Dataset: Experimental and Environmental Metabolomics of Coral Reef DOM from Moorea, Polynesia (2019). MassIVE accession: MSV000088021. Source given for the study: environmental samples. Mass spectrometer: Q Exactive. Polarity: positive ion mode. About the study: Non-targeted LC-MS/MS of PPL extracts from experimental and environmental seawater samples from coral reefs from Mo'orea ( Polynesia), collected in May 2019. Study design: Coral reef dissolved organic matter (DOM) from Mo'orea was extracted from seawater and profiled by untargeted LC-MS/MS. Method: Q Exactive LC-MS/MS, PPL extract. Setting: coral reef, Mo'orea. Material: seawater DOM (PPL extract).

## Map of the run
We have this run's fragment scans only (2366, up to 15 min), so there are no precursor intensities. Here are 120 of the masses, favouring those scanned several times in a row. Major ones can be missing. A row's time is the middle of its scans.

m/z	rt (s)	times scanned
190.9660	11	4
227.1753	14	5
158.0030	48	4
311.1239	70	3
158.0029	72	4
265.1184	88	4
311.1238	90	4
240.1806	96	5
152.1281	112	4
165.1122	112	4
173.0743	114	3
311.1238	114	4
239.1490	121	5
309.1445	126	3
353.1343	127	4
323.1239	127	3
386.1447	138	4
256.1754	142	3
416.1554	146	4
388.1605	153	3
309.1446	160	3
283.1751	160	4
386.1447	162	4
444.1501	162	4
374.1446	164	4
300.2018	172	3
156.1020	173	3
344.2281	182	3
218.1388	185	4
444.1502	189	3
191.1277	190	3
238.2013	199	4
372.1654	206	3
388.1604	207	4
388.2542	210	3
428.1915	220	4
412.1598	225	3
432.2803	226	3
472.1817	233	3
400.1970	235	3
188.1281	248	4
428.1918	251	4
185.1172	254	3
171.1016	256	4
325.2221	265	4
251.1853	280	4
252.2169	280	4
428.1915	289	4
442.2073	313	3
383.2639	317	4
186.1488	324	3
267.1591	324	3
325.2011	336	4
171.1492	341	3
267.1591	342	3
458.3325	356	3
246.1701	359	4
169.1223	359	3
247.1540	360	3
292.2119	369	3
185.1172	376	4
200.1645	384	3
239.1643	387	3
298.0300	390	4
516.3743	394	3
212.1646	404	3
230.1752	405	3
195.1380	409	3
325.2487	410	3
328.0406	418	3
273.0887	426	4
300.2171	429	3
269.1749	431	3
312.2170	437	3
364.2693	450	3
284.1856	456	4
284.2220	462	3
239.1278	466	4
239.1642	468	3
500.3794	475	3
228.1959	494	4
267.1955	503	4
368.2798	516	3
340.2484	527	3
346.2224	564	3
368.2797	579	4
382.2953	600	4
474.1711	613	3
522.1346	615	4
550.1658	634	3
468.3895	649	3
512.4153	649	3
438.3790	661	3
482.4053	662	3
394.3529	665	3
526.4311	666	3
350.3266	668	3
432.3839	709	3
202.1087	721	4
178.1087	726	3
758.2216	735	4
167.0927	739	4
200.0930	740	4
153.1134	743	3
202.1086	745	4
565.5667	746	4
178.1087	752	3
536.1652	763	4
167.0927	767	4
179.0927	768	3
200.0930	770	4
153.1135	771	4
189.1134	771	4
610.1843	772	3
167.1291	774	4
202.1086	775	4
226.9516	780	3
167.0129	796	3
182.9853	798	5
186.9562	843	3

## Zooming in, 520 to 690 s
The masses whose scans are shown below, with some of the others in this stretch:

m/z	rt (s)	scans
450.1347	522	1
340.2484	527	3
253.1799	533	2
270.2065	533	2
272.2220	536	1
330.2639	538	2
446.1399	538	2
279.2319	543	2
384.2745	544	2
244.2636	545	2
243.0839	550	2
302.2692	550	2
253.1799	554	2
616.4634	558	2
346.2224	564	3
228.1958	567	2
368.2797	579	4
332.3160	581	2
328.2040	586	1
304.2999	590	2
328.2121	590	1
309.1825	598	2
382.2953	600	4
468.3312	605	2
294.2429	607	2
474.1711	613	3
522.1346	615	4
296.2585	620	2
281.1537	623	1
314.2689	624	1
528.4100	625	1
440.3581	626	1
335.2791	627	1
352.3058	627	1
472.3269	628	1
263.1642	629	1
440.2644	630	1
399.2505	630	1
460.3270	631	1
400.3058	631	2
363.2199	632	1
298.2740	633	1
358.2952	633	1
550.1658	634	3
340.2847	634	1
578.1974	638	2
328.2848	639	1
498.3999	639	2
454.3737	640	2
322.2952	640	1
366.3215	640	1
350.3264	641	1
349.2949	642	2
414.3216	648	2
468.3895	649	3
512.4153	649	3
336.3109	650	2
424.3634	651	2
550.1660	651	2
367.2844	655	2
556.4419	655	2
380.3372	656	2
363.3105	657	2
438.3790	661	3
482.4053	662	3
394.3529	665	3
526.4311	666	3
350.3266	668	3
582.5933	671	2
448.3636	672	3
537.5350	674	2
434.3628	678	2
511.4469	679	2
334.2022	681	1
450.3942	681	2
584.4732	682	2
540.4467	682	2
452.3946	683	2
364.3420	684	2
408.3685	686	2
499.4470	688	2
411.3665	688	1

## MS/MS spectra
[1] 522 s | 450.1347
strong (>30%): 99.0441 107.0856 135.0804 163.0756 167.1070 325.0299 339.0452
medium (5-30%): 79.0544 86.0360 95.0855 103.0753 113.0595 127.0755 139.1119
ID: Tentative formulas, best first: C25H21FNO6+, score 0.14. Fragments with one fitting formula: 167.1070 C10H15O2+, 139.1119 C9H15O+, 135.0804 C9H11O+, 127.0755 C7H11O2+, 113.0595 C6H9O2+, 107.0856 C8H11+, 103.0753 C5H11O2+, 99.0441 C5H7O2+, 95.0855 C7H11+, 79.0544 C6H7+.

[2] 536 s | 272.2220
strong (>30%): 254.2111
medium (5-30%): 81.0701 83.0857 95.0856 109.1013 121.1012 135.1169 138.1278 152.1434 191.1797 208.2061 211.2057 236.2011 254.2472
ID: Tentatively Gly-C13:0, CCCCCCCCCCCCC(=O)NCC(=O)O or a related isomer (C15H29NO3, [M+H]+). (p = 0.53).
Assigned peaks:
- 254.2111 C15H28NO2+ (loss of H2O)
- 236.2011 C15H26NO+ (loss of 2 H2O)
- 211.2057 C14H27O+ (loss of CH3NO2)
- 208.2061 C14H26N+ (loss of CH2O2 + H2O)
- 191.1797 C14H23+
- 152.1434 C10H18N+
- 138.1278 C9H16N+
- 135.1169 C10H15+
- 121.1012 C9H13+
- 109.1013 C8H13+
- 95.0856 C7H11+
- 83.0857 C6H11+
- 81.0701 C6H9+

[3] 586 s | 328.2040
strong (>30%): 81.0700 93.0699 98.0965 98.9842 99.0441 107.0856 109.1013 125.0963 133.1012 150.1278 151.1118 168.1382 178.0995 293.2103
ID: Fragments with one fitting formula: 168.1382 C10H18NO+, 151.1118 C10H15O+, 150.1278 C10H16N+, 133.1012 C10H13+, 125.0963 C8H13O+, 109.1013 C8H13+, 107.0856 C8H11+, 99.0441 C5H7O2+, 98.0965 C6H12N+, 93.0699 C7H9+, 81.0700 C6H9+.

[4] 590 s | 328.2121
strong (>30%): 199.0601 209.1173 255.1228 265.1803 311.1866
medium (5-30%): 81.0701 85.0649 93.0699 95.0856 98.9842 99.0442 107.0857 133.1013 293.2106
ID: C17H30NO5+; most likely C17H26O5 as [M+NH4]+. No structure assigned. (p = 0.95).
Assigned peaks:
- 265.1803 C16H25O3+ (loss of CH5NO2)
- 255.1228 C13H19O5+ (loss of C4H11N)
- 209.1173 C12H17O3+
- 199.0601 C9H11O5+
- 133.1013 C10H13+
- 107.0857 C8H11+
- 99.0442 C5H7O2+
- 95.0856 C7H11+
- 93.0699 C7H9+
- 85.0649 C5H9O+
- 81.0701 C6H9+

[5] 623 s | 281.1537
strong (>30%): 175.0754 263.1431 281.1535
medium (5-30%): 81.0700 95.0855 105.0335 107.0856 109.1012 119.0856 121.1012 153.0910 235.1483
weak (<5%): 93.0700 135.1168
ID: The ion is C19H21O2+. (p = 0.99).
Assigned peaks:
- 281.1535 C19H21O2+ precursor
- 263.1431 C19H19O+ (loss of H2O)
- 235.1483 C18H19+ (loss of CH2O2)
- 175.0754 C11H11O2+
- 153.0910 C9H13O2+
- 135.1168 C10H15+
- 121.1012 C9H13+
- 119.0856 C9H11+
- 109.1012 C8H13+
- 107.0856 C8H11+
- 105.0335 C7H5O+
- 95.0855 C7H11+
- 93.0700 C7H9+
- 81.0700 C6H9+

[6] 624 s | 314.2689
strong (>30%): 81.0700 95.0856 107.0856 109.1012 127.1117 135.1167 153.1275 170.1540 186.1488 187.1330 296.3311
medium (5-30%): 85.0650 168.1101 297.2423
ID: The ion is C18H36NO3+. (p = 1.00).
Assigned peaks:
- 297.2423 C18H33O3+ (loss of NH3)
- 187.1330 C10H19O3+
- 186.1488 C10H20NO2+
- 170.1540 C10H20NO+
- 153.1275 C10H17O+
- 135.1167 C10H15+
- 127.1117 C8H15O+
- 109.1012 C8H13+
- 107.0856 C8H11+
- 95.0856 C7H11+
- 85.0650 C5H9O+
- 81.0700 C6H9+

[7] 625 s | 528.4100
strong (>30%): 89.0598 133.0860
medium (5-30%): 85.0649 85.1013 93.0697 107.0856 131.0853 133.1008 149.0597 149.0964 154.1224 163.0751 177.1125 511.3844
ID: C26H58NO9+; most likely C26H54O9 as [M+NH4]+. No structure assigned. (p = 0.93).
Assigned peaks:
- 511.3844 C26H55O9+ (loss of NH3)
- 177.1125 C8H17O4+
- 163.0751 C10H11O2+
- 154.1224 C9H16NO+
- 149.0964 C10H13O+
- 149.0597 C9H9O2+
- 133.1008 C10H13+
- 133.0860 C6H13O3+
- 131.0853 C10H11+
- 107.0856 C8H11+
- 93.0697 C7H9+
- 89.0598 C4H9O2+
- 85.1013 C6H13+
- 85.0649 C5H9O+
Chance of each structure for C26H54O9 [M+NH4]+:
- CCCCCCCCCCOCCOCCOCCOCCOCCOCCOCCOCCO: 0.46
- CC(C)CCCCCCCOCCOCCOCCOCCOCCOCCOCCOCCO: 0.05
- something else: 0.49

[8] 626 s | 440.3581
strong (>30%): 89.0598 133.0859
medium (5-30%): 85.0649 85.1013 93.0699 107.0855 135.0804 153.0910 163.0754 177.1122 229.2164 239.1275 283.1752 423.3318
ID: C22H50NO7+; most likely C22H46O7 as [M+NH4]+. No structure assigned. (p = 0.95). Class: Organooxygen compounds.
Assigned peaks:
- 423.3318 C22H47O7+ (loss of NH3)
- 283.1752 C12H27O7+
- 229.2164 C14H29O2+
- 177.1122 C8H17O4+
- 163.0754 C10H11O2+
- 153.0910 C9H13O2+
- 135.0804 C9H11O+
- 133.0859 C6H13O3+
- 107.0855 C8H11+
- 93.0699 C7H9+
- 89.0598 C4H9O2+
- 85.1013 C6H13+
- 85.0649 C5H9O+
Chance of each structure for C22H46O7 [M+NH4]+:
- CCCCCCCCCCOCCOCCOCCOCCOCCOCCO: 0.45
- CC(C)CCCCCCCOCCOCCOCCOCCOCCOCCO: 0.06
- something else: 0.49

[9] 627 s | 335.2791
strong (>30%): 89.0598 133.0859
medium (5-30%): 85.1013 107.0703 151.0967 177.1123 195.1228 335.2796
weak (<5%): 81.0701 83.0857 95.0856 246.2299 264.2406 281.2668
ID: C18H39O5+; most likely C18H38O5 as [M+H]+. No structure assigned. (p = 0.99).
Assigned peaks:
- 335.2796 C18H39O5+ precursor
- 195.1228 C8H19O5+
- 151.0967 C6H15O4+
- 107.0703 C4H11O3+
- 95.0856 C7H11+
- 85.1013 C6H13+
- 83.0857 C6H11+
- 81.0701 C6H9+

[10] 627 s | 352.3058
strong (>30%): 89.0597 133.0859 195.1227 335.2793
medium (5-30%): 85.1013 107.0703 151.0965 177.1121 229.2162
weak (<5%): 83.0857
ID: Elutes with scan 9, and together they fit one molecule, C18H38O5, as [M+H]+ there and [M+NH4]+ here. So this ion is probably C18H42NO5+.
Assigned peaks:
- 335.2793 C18H39O5+ (loss of NH3)
- 195.1227 C8H19O5+
- 151.0965 C6H15O4+
- 107.0703 C4H11O3+
- 85.1013 C6H13+
Chance of each structure for C18H38O5 [M+NH4]+:
- 2-[2-[2-(2-decoxyethoxy)ethoxy]ethoxy]ethanol, CCCCCCCCCCOCCOCCOCCOCCO: 0.37
- 2-[2-[2-[2-(8-methylnonoxy)ethoxy]ethoxy]ethoxy]ethanol, CC(C)CCCCCCCOCCOCCOCCOCCO: 0.05
- something else: 0.58

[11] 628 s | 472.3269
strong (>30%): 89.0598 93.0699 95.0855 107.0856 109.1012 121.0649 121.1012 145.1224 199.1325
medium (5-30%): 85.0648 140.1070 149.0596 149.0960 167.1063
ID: The ion is C25H46NO7+. (p = 0.91).
Assigned peaks:
- 199.1325 C11H19O3+
- 167.1063 C10H15O2+
- 149.0960 C10H13O+
- 149.0596 C9H9O2+
- 145.1224 C8H17O2+
- 121.1012 C9H13+
- 121.0649 C8H9O+
- 109.1012 C8H13+
- 107.0856 C8H11+
- 95.0855 C7H11+
- 93.0699 C7H9+
- 85.0648 C5H9O+

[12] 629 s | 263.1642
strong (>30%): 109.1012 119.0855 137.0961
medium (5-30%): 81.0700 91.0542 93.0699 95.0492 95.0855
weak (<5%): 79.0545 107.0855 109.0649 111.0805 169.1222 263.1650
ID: The ion is C16H23O3+. (p = 1.00).
Assigned peaks:
- 263.1650 C16H23O3+ precursor
- 137.0961 C9H13O+
- 119.0855 C9H11+
- 109.1012 C8H13+
- 95.0855 C7H11+
- 95.0492 C6H7O+
- 93.0699 C7H9+
- 91.0542 C7H7+
- 81.0700 C6H9+

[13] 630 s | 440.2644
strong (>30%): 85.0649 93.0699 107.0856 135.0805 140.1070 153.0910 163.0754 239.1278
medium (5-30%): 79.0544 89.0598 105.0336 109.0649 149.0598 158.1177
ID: The ion is C23H38NO7+. (p = 0.97).
Assigned peaks:
- 239.1278 C13H19O4+
- 163.0754 C10H11O2+
- 158.1177 C8H16NO2+
- 153.0910 C9H13O2+
- 149.0598 C9H9O2+
- 135.0805 C9H11O+
- 109.0649 C7H9O+
- 107.0856 C8H11+
- 105.0336 C7H5O+
- 93.0699 C7H9+
- 89.0598 C4H9O2+
- 85.0649 C5H9O+
- 79.0544 C6H7+

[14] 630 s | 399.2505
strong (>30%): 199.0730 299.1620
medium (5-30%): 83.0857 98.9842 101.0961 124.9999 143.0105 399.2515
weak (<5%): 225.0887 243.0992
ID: Neutral formula C18H39O7P ([M+H]+); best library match Tri(butoxyethyl)phosphate, SMILES CCCCOCCOP(=O)(OCCOCCCC)OCCOCCCC.
Assigned peaks:
- 399.2515 C18H40O7P+ precursor
- 299.1620 C12H28O6P+
- 243.0992 C8H20O6P+
- 225.0887 C8H18O5P+
- 199.0730 C6H16O5P+
- 143.0105 C2H8O5P+
- 124.9999 C2H6O4P+
- 101.0961 C6H13O+
- 98.9842 H4O4P+
- 83.0857 C6H11+

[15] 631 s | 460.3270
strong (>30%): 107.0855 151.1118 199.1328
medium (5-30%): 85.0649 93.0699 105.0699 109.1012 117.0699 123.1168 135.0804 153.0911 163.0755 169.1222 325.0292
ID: C24H46NO7+; most likely C24H42O7 as [M+NH4]+. No structure assigned. (p = 0.92).
Assigned peaks:
- 199.1328 C11H19O3+
- 169.1222 C10H17O2+
- 163.0755 C10H11O2+
- 153.0911 C9H13O2+
- 151.1118 C10H15O+
- 135.0804 C9H11O+
- 123.1168 C9H15+
- 117.0699 C9H9+
- 109.1012 C8H13+
- 107.0855 C8H11+
- 105.0699 C8H9+
- 93.0699 C7H9+
- 85.0649 C5H9O+

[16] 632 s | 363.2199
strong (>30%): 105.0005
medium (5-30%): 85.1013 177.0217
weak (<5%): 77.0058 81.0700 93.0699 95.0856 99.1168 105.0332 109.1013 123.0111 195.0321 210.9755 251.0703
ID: C18H35O5S+; most likely C18H34O5S as [M+H]+. No structure assigned. (p = 0.95).
Assigned peaks:
- 177.0217 C6H9O4S+
- 105.0005 C3H5O2S+
- 85.1013 C6H13+
Chance of each structure for C18H34O5S [M+H]+:
- CCCCCCCCCCCCOC(=O)CCS(=O)CCC(=O)O (in silico): 0.12
- something else: 0.88

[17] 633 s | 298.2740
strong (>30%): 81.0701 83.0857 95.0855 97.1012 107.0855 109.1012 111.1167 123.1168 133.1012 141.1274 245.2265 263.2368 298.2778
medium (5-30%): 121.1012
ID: The ion is C18H36NO2+. (p = 1.00). Class: Fatty Acyls.
Assigned peaks:
- 298.2778 C18H36NO2+ precursor
- 263.2368 C18H31O+ (loss of H2O + NH3)
- 245.2265 C18H29+ (loss of 2 H2O + NH3)
- 141.1274 C9H17O+
- 133.1012 C10H13+
- 123.1168 C9H15+
- 121.1012 C9H13+
- 111.1167 C8H15+
- 109.1012 C8H13+
- 107.0855 C8H11+
- 97.1012 C7H13+
- 95.0855 C7H11+
- 83.0857 C6H11+
- 81.0701 C6H9+

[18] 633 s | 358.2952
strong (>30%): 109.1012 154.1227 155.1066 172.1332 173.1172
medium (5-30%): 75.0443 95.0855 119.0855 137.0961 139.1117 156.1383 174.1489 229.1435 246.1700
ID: The ion is C20H40NO4+. (p = 0.93).
Assigned peaks:
- 246.1700 C12H24NO4+
- 229.1435 C12H21O4+
- 174.1489 C9H20NO2+
- 173.1172 C9H17O3+
- 172.1332 C9H18NO2+
- 156.1383 C9H18NO+
- 155.1066 C9H15O2+
- 154.1227 C9H16NO+
- 139.1117 C9H15O+
- 137.0961 C9H13O+
- 119.0855 C9H11+
- 109.1012 C8H13+
- 95.0855 C7H11+
- 75.0443 C3H7O2+

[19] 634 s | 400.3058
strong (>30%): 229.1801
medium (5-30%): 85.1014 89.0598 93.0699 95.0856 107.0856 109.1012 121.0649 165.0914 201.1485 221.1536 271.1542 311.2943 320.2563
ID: The ion is C22H42NO5+. (p = 0.94).
Assigned peaks:
- 311.2943 C20H39O2+ (loss of C2H3NO3)
- 271.1542 C14H23O5+
- 229.1801 C13H25O3+
- 201.1485 C11H21O3+
- 165.0914 C10H13O2+
- 121.0649 C8H9O+
- 109.1012 C8H13+
- 107.0856 C8H11+
- 95.0856 C7H11+
- 93.0699 C7H9+
- 85.1014 C6H13+

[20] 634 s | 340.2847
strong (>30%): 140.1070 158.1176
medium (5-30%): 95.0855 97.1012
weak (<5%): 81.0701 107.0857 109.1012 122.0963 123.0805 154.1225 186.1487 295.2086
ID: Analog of GABA-C12:0 (CCCCCCCCCCCC(=O)NCCCC(=O)O); mass difference +54.0470, +C4H6. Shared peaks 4, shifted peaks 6. That gives C20H37NO3 ([M+H]+). The formula is firmer than the structure.
Assigned peaks:
- 158.1176 C8H16NO2+
- 140.1070 C8H14NO+
- 123.0805 C8H11O+
- 109.1012 C8H13+
- 97.1012 C7H13+
- 95.0855 C7H11+
- 81.0701 C6H9+

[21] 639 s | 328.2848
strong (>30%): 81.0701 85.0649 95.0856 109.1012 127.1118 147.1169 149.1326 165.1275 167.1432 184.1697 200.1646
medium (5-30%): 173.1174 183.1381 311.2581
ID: The ion is C19H38NO3+. (p = 1.00).
Assigned peaks:
- 311.2581 C19H35O3+ (loss of NH3)
- 200.1646 C11H22NO2+
- 184.1697 C11H22NO+
- 183.1381 C11H19O2+
- 173.1174 C9H17O3+
- 167.1432 C11H19O+
- 165.1275 C11H17O+
- 149.1326 C11H17+
- 147.1169 C11H15+
- 127.1118 C8H15O+
- 109.1012 C8H13+
- 95.0856 C7H11+
- 85.0649 C5H9O+
- 81.0701 C6H9+

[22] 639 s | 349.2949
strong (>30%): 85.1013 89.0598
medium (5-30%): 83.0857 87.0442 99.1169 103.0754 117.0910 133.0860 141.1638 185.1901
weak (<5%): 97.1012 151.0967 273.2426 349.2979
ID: The ion is C19H41O5+. (p = 1.00). Class: Organooxygen compounds.
Assigned peaks:
- 349.2979 C19H41O5+ precursor
- 185.1901 C12H25O+
- 141.1638 C10H21+
- 117.0910 C6H13O2+
- 103.0754 C5H11O2+
- 99.1169 C7H15+
- 97.1012 C7H13+
- 87.0442 C4H7O2+
- 85.1013 C6H13+
- 83.0857 C6H11+

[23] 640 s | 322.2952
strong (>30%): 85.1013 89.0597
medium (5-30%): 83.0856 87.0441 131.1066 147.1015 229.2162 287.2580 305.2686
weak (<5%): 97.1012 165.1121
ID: C17H40NO4+; most likely C17H36O4 as [M+NH4]+. No structure assigned. (p = 0.99). Class: Organooxygen compounds.
Assigned peaks:
- 305.2686 C17H37O4+ (loss of NH3)
- 287.2580 C17H35O3+ (loss of H2O + NH3)
- 229.2162 C14H29O2+
- 147.1015 C7H15O3+
- 131.1066 C7H15O2+
- 87.0441 C4H7O2+
- 85.1013 C6H13+
- 83.0856 C6H11+
Chance of each structure for C17H36O4 [M+NH4]+:
- CCCCCCCCCCOCCOCCOCC(C)O (in silico): 0.16
- something else: 0.84

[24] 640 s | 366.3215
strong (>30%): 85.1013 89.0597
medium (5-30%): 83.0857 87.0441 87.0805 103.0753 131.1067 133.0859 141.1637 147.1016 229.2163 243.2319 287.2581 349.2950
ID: C19H44NO5+; most likely C19H40O5 as [M+NH4]+. No structure assigned. (p = 0.99). Class: Organooxygen compounds.
Assigned peaks:
- 349.2950 C19H41O5+ (loss of NH3)
- 287.2581 C17H35O3+
- 147.1016 C7H15O3+
- 141.1637 C10H21+
- 131.1067 C7H15O2+
- 103.0753 C5H11O2+
- 87.0805 C5H11O+
- 87.0441 C4H7O2+
- 85.1013 C6H13+
- 83.0857 C6H11+

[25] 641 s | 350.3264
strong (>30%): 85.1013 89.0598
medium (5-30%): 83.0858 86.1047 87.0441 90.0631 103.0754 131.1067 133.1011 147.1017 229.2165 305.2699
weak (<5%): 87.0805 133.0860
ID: C19H44NO4+; most likely C19H40O4 as [M+NH4]+. No structure assigned. (p = 0.90).
Assigned peaks:
- 147.1017 C7H15O3+
- 133.1011 C10H13+
- 131.1067 C7H15O2+
- 103.0754 C5H11O2+
- 87.0805 C5H11O+
- 87.0441 C4H7O2+
- 85.1013 C6H13+
- 83.0858 C6H11+

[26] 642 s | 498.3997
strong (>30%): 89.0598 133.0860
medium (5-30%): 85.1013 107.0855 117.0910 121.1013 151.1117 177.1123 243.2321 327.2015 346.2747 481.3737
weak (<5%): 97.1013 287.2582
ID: C25H56NO8+; most likely C25H52O8 as [M+NH4]+. No structure assigned. (p = 0.96). Class: Organooxygen compounds.
Assigned peaks:
- 481.3737 C25H53O8+ (loss of NH3)
- 327.2015 C14H31O8+
- 243.2321 C15H31O2+
- 177.1123 C8H17O4+
- 151.1117 C10H15O+
- 133.0860 C6H13O3+
- 121.1013 C9H13+
- 117.0910 C6H13O2+
- 107.0855 C8H11+
- 97.1013 C7H13+
- 89.0598 C4H9O2+
- 85.1013 C6H13+
Chance of each structure for C25H52O8 [M+NH4]+:
- CCCCCCCCCCCOCCOCCOCCOCCOCCOCCOCCO: 0.53
- something else: 0.47

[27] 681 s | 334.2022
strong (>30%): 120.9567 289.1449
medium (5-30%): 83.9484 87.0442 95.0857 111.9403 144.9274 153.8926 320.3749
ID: Precursor loses C2H7N to 289.1449. Fragments with one fitting formula: 95.0857 C7H11+, 87.0442 C4H7O2+.

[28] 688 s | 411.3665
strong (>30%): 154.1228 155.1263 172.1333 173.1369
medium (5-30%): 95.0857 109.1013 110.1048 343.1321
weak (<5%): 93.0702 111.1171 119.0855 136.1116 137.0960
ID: C25H48NO3+; most likely C25H47NO3 as [M+H]+. No structure assigned. What was isolated is the M+1 isotope of that ion. (p = 0.78)

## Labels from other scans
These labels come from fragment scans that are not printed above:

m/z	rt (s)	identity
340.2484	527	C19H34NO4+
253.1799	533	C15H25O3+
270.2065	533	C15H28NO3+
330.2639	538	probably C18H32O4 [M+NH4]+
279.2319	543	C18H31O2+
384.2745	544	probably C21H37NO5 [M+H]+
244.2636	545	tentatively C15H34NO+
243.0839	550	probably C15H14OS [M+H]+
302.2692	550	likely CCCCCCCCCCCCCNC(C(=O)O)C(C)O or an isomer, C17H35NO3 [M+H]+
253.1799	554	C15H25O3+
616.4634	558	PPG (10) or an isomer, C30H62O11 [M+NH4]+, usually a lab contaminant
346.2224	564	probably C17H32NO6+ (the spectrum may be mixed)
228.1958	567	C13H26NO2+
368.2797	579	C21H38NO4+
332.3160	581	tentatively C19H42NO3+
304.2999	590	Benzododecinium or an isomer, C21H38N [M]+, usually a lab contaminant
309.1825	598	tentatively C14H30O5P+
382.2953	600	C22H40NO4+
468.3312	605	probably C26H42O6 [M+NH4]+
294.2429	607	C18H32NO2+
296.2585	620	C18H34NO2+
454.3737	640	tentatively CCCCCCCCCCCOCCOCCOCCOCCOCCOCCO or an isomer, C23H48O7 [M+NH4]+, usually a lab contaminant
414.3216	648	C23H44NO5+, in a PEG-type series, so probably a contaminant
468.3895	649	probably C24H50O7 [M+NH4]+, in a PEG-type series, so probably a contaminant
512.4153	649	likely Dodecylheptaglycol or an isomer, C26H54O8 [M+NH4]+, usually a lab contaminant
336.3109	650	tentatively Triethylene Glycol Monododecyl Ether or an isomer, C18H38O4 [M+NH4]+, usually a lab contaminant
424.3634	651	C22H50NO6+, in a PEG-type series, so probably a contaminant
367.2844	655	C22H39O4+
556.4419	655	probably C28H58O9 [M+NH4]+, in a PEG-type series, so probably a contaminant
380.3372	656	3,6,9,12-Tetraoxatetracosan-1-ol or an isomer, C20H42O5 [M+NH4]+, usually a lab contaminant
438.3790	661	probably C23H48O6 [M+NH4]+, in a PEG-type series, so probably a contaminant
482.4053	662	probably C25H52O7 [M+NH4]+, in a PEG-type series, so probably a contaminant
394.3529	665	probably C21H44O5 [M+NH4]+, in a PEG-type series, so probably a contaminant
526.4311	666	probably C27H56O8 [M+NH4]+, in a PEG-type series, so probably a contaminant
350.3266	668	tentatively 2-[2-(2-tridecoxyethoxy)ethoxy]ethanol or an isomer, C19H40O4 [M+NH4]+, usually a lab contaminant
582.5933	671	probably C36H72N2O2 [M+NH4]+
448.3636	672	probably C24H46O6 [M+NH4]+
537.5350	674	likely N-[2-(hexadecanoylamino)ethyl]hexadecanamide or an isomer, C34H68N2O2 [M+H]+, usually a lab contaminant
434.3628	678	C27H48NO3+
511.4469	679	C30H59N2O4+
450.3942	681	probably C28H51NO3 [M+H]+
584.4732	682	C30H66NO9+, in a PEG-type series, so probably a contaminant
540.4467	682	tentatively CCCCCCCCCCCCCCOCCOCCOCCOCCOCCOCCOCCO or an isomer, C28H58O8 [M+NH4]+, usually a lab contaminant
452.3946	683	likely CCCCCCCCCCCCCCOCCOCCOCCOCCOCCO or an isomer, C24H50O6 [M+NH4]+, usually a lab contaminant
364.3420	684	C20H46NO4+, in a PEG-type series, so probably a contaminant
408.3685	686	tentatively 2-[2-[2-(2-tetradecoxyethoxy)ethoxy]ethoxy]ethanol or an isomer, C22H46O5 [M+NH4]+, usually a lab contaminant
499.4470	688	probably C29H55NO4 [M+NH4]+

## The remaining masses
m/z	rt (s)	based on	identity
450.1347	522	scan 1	unknown
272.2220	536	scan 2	tentatively Gly-C13:0 or an isomer, C15H29NO3 [M+H]+
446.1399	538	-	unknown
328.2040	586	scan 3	unknown
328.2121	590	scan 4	probably C17H26O5 [M+NH4]+
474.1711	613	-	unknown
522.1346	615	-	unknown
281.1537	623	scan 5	C19H21O2+
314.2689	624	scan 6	C18H36NO3+
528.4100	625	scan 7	probably C26H54O9 [M+NH4]+, in a PEG-type series, so probably a contaminant
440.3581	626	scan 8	probably C22H46O7 [M+NH4]+, in a PEG-type series, so probably a contaminant
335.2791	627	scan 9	probably C18H38O5 [M+H]+
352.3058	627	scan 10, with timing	probably [M+NH4]+ of the molecule that gives 335.2791 (C18H38O5)
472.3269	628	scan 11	C25H46NO7+
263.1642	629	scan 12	C16H23O3+
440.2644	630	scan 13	C23H38NO7+
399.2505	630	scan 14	putatively Tri(butoxyethyl)phosphate, C18H39O7P [M+H]+, usually a lab contaminant
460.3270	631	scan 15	probably C24H42O7 [M+NH4]+
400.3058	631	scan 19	C22H42NO5+, in a PEG-type series, so probably a contaminant
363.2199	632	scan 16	probably C18H34O5S [M+H]+
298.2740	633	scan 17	C18H36NO2+
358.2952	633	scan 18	C20H40NO4+
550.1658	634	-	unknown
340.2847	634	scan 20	probably C20H37NO3 [M+H]+
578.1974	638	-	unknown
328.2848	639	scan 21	C19H38NO3+
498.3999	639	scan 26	probably C25H52O8 [M+NH4]+, in a PEG-type series, so probably a contaminant
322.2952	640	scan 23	probably C17H36O4 [M+NH4]+, in a PEG-type series, so probably a contaminant
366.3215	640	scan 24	probably C19H40O5 [M+NH4]+, in a PEG-type series, so probably a contaminant
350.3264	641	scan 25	probably C19H40O4 [M+NH4]+, in a PEG-type series, so probably a contaminant
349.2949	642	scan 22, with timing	probably [M+H]+ of the molecule that gives 366.3215 (C19H40O5), in a PEG-type series, so probably a contaminant
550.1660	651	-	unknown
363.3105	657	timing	probably [M+H]+ of the molecule that gives 380.3372 (3,6,9,12-Tetraoxatetracosan-1-ol or an isomer), usually a lab contaminant
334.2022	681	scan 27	unknown
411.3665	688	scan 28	perhaps an isotope peak of C25H48NO3+

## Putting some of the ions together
- At 627 s, 2 masses probably come from one molecule, C18H38O5: 335.2791 [M+H]+ and 352.3058 [M+NH4]+.
- At 640 s, 2 masses probably come from one molecule, C19H40O5, in a PEG-type series, so probably a contaminant: 366.3215 [M+NH4]+ and 349.2949 [M+H]+.
- At 656 s, 2 masses probably come from one molecule, 3,6,9,12-Tetraoxatetracosan-1-ol or an isomer (C20H42O5), usually a lab contaminant: 380.3372 [M+NH4]+ and 363.3105 [M+H]+.